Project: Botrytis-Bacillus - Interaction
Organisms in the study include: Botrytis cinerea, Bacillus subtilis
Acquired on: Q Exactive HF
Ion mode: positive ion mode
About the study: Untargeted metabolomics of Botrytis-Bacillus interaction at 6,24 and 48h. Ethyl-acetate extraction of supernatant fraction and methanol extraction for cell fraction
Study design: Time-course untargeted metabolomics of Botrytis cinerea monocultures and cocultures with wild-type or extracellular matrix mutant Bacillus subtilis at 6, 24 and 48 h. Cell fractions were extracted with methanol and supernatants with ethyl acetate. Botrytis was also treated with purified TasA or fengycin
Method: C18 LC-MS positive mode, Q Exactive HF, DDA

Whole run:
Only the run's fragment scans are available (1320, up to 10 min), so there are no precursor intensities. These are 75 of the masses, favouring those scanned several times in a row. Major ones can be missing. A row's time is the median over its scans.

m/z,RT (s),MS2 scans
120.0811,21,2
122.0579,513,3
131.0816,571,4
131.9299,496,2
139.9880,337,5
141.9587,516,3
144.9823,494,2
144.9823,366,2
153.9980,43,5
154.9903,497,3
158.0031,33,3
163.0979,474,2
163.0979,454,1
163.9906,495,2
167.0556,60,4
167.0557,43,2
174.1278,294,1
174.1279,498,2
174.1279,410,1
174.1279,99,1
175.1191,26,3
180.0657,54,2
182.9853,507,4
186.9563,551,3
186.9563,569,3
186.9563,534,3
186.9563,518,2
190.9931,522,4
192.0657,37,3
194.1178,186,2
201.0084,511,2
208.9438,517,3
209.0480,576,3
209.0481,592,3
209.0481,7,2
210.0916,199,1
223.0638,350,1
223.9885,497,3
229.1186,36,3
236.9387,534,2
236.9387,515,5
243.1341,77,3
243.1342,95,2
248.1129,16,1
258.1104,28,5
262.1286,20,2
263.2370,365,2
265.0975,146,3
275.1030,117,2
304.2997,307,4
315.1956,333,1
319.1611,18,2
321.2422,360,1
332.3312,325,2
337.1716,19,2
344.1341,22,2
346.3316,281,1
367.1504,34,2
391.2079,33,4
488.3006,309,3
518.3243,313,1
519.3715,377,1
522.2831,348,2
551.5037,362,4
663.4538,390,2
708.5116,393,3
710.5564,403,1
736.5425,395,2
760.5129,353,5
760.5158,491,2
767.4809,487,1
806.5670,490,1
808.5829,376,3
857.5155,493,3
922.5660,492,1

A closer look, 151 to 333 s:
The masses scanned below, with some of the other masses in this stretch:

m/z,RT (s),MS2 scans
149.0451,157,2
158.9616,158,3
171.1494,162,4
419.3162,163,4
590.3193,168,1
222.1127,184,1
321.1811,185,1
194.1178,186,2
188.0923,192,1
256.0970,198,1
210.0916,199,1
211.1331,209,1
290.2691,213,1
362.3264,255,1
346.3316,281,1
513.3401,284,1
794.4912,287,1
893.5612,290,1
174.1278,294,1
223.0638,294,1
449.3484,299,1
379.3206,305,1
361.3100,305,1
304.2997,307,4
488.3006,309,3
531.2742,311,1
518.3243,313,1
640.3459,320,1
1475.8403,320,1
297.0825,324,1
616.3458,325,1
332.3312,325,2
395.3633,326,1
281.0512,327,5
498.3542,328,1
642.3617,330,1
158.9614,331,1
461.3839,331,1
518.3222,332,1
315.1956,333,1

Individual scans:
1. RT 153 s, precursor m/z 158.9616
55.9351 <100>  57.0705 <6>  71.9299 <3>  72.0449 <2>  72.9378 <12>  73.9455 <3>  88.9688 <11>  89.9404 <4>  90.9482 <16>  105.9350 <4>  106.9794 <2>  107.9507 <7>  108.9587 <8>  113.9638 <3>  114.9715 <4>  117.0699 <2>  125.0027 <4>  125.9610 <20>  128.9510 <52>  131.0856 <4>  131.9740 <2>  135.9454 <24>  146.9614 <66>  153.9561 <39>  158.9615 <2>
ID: Reads as salt cluster ion. Confidence 0.80.

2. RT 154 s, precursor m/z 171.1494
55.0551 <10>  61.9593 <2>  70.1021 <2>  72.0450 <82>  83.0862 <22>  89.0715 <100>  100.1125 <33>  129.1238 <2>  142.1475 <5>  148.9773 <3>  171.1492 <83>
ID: Ion C9H19N2O+, likely [M+H]+ of C9H18N2O; structure open. Confidence 0.89.
Chance of each structure for C9H18N2O [M+H]+: 28% 3-Cyclohexyl-1,1-dimethylurea, CN(C)C(=O)NC1CCCCC1; 72% other
Annotated peaks: 55.0551 C4H7+ loss of C5H12N2O; 72.0450 C3H6NO+ loss of C6H13N; 83.0862 C6H11+ loss of C3H8N2O; 89.0715 C3H9N2O+ loss of C6H10; 100.1125 C6H14N+ loss of C3H5NO; 171.1492 C9H19N2O+ precursor

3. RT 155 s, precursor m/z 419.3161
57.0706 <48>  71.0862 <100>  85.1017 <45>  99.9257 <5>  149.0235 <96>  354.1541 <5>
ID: Ion C26H43O4+, likely [M+H]+ of C26H42O4; structure open. Confidence 0.98.
Annotated peaks: 57.0706 C4H9+; 71.0862 C5H11+; 85.1017 C6H13+; 149.0235 C8H5O3+

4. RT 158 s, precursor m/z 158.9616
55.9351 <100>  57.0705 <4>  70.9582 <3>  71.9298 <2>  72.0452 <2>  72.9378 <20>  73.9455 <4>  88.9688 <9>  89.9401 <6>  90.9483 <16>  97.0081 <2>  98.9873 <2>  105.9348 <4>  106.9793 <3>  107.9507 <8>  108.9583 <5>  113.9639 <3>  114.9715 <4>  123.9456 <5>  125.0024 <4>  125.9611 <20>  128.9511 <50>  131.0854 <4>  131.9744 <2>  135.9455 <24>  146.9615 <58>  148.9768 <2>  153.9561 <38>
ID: Reads as salt cluster ion. Confidence 0.80.

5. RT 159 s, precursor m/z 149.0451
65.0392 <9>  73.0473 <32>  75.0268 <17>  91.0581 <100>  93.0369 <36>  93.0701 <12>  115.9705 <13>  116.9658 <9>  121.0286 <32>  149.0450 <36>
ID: Unknown.

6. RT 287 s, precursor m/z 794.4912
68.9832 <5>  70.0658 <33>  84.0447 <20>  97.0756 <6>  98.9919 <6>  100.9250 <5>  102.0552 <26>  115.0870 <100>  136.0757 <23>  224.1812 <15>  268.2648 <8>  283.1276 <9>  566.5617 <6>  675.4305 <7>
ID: Low-mass fragments fit 136.0757 C8H10NO+, 115.0870 C5H11N2O+, 102.0552 C4H8NO2+, 84.0447 C4H6NO+, 70.0658 C4H8N+. Commonly read as 136.0757 (tyrosine immonium), 84.0447 (glutamate or glutamine fragment), 70.0658 (proline immonium), though other structures fit.

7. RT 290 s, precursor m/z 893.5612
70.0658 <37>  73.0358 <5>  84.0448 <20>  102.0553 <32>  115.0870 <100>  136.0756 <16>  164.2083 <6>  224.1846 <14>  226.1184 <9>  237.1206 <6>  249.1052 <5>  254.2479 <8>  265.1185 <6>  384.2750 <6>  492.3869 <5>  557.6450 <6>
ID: Low-mass fragments fit 115.0870 C5H11N2O+, 102.0553 C4H8NO2+, 84.0448 C4H6NO+, 70.0658 C4H8N+. Commonly read as 84.0448 (glutamate or glutamine fragment), 70.0658 (proline immonium), though other structures fit.

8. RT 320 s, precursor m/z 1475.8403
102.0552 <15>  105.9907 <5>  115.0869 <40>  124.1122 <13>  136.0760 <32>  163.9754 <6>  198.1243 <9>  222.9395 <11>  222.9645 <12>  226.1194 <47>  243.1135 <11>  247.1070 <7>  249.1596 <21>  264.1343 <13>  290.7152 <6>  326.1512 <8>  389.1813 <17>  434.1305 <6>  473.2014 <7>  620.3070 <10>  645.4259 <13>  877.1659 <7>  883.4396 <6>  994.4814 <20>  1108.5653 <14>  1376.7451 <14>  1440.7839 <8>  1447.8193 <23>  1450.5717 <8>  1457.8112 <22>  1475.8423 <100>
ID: Ion C74H115N12O19+, likely [M+H]+ of C74H114N12O19; structure open. Confidence 0.89. Class: Peptidomimetics.
Chance of each structure for C74H114N12O19 [M+H]+: 19% SNA-60-367-17, CCC(C)C1N=C(O)C(Cc2ccc(O)cc2)N=C(O)C(CCC(N)=O)N=C(O)C2CCCN2C(=O)C(C(C)C)N=C(O)C(CCC(=O)O)N=C(O)C(C(C)O)N=C(O)C(NC(=O)C(CCCN)NC(=O)C(CCC(=O)O)NC(=O)CCCCCCCCCCCCC(C)C)Cc2ccc(cc2)OC1=O; 16% SNA-60-367-18, CCCCCCCCCCCCCCCC(=O)NC(CCC(=O)O)C(=O)NC(CCCN)C(=O)NC1Cc2ccc(cc2)OC(=O)C(C(C)CC)N=C(O)C(Cc2ccc(O)cc2)N=C(O)C(CCC(N)=O)N=C(O)C2CCCN2C(=O)C(C(C)C)N=C(O)C(CCC(=O)O)N=C(O)C(C(C)O)N=C1O; 65% other
Annotated peaks: 102.0552 C4H8NO2+; 115.0869 C5H11N2O+; 124.1122 C8H14N+; 136.0760 C8H10NO+; 198.1243 C9H16N3O2+; 226.1194 C10H16N3O3+; 243.1135 C14H15N2O2+; 247.1070 C11H13N5O2+•; 264.1343 C13H18N3O3+; 326.1512 C18H20N3O3+; 1457.8112 C74H111N11O19+•; 1475.8423 C74H115N12O19+ precursor

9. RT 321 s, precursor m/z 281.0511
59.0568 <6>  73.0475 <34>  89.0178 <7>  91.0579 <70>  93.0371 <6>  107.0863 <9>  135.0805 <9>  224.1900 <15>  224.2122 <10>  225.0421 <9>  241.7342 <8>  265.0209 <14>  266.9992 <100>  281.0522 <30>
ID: Reads as siloxane background ion. Confidence 0.95.

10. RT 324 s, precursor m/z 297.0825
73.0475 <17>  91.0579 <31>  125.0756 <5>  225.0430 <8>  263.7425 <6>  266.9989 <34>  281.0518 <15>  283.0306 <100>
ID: Probably not a sample metabolite as such: iron adduct ion, FeC10H25O4S+. Confidence 0.68.

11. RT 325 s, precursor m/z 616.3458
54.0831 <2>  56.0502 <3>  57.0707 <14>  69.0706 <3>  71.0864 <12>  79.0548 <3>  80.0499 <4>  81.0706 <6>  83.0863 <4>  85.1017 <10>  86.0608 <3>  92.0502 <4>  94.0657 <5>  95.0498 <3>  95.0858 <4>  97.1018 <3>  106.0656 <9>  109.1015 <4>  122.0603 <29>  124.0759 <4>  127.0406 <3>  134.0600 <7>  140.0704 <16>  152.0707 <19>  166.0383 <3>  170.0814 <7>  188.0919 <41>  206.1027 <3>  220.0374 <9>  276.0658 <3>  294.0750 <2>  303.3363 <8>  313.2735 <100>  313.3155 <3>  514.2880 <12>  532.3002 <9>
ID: Ion C27H55NO12P+, likely [M+H]+ of C27H54NO12P; structure open. Confidence 0.95. Class: Glycerophospholipids.
Chance of each structure for C27H54NO12P [M+H]+: 24% CCCCCCCCCCCCCCCC(=O)OCC(O)COP(=O)(O)OCCNCC1(O)OCC(O)C(O)C1O; 9% CCCCCCCCCCCCCCCC(=O)OC(CO)COP(=O)(O)OCCNCC1(O)OCC(O)C(O)C1O; 67% other
Annotated peaks: 57.0707 C4H9+; 71.0864 C5H11+; 81.0706 C6H9+; 85.1017 C6H13+; 92.0502 C6H6N+; 94.0657 C6H8N+; 95.0858 C7H11+; 106.0656 C7H8N+; 122.0603 C7H8NO+; 124.0759 C7H10NO+; 134.0600 C8H8NO+; 140.0704 C7H10NO2+; 152.0707 C8H10NO2+; 170.0814 C8H12NO3+; 188.0919 C8H14NO4+; 220.0374 C7H11NO5P+

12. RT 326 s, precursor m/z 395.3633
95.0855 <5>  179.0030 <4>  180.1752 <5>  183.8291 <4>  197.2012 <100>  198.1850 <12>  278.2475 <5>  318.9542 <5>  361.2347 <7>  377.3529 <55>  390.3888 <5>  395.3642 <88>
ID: Best ion formula, uncertain: C24H47N2O2+. Confidence 0.78.
Chance of each structure for C24H46N2O2 [M+H]+: 35% 1,14-diazacyclohexacosane-2,15-dione, O=C1CCCCCCCCCCCNC(=O)CCCCCCCCCCCN1; 65% other
Annotated peaks: 95.0855 C7H11+; 180.1752 C12H22N+; 197.2012 C12H25N2+ loss of C12H22O2; 198.1850 C12H24NO+ loss of C12H23NO; 377.3529 C24H45N2O+ loss of H2O; 395.3642 C24H47N2O2+ precursor

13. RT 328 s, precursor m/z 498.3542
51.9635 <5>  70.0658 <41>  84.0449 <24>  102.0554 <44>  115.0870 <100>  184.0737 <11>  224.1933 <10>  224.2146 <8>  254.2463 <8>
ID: Best ion formula, uncertain: C26H48N3O6+. Confidence 0.82.
Annotated peaks: 70.0658 C4H8N+; 84.0449 C4H6NO+; 102.0554 C4H8NO2+; 115.0870 C5H11N2O+

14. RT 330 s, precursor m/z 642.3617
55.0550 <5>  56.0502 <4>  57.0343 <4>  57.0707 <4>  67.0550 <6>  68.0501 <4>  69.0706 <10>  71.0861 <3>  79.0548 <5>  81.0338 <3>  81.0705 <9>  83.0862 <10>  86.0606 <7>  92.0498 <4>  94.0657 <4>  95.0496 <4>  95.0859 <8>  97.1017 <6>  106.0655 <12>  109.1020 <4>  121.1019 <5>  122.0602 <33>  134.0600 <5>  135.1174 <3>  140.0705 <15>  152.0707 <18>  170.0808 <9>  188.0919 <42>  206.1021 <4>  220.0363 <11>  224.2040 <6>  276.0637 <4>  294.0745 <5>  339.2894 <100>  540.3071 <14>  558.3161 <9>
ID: Low-mass fragments fit 152.0707 C8H10NO2+, 122.0602 C7H8NO+, 106.0655 C7H8N+, 97.1017 C7H13+, 95.0859 C7H11+, 86.0606 C4H8NO+, 83.0862 C6H11+, 81.0705 C6H9+, 69.0706 C5H9+.

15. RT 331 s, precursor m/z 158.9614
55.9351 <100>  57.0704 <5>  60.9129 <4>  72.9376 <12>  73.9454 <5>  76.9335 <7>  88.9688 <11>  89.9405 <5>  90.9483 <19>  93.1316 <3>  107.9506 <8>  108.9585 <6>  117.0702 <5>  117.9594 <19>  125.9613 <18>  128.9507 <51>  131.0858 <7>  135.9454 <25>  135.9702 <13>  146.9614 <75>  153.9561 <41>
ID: Reads as salt cluster ion. Confidence 0.80.

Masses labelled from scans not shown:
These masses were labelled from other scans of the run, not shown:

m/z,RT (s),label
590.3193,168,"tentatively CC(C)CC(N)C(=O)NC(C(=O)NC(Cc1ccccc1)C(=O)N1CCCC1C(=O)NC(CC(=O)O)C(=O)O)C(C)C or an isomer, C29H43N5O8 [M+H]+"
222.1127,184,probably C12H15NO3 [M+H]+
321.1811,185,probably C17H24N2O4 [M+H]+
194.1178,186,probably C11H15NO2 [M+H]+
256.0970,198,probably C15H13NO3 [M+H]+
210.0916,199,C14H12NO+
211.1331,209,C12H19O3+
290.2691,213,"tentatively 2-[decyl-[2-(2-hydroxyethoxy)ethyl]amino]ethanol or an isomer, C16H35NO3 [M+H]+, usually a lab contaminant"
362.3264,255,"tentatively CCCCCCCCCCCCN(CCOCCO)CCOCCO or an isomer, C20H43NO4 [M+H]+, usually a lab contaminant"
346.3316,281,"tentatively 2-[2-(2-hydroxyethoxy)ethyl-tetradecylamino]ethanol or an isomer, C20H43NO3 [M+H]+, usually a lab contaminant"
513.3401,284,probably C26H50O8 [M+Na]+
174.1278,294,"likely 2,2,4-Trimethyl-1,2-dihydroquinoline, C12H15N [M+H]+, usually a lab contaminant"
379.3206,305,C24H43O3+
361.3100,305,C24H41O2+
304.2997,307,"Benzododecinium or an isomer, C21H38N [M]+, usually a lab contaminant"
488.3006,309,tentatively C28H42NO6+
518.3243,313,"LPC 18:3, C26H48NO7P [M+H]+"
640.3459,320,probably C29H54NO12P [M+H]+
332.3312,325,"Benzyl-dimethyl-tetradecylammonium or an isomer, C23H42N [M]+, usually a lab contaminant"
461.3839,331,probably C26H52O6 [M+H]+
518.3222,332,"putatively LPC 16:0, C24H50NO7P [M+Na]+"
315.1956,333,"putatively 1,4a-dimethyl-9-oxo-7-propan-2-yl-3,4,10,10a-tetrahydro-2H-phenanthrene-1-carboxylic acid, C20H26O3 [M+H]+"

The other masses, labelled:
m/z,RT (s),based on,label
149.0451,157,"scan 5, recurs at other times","not assigned (perhaps background, or a peak's tail)"
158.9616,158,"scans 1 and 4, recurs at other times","probably a salt cluster ion (perhaps background, or a peak's tail)"
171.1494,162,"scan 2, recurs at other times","probably C9H18N2O [M+H]+ (perhaps background, or a peak's tail)"
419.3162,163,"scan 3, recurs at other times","probably C26H42O4 [M+H]+ (perhaps background, or a peak's tail)"
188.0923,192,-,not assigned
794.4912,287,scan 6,not assigned
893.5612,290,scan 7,not assigned
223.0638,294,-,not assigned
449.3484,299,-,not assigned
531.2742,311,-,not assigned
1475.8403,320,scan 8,probably C74H114N12O19 [M+H]+
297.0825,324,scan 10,probably an iron adduct ion
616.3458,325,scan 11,probably C27H54NO12P [M+H]+
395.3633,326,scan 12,tentatively C24H47N2O2+
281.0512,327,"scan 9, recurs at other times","probably a siloxane background ion (perhaps background, or a peak's tail)"
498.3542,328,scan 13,tentatively C26H48N3O6+
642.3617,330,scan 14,not assigned
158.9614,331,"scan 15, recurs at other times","probably a salt cluster ion (perhaps background, or a peak's tail)"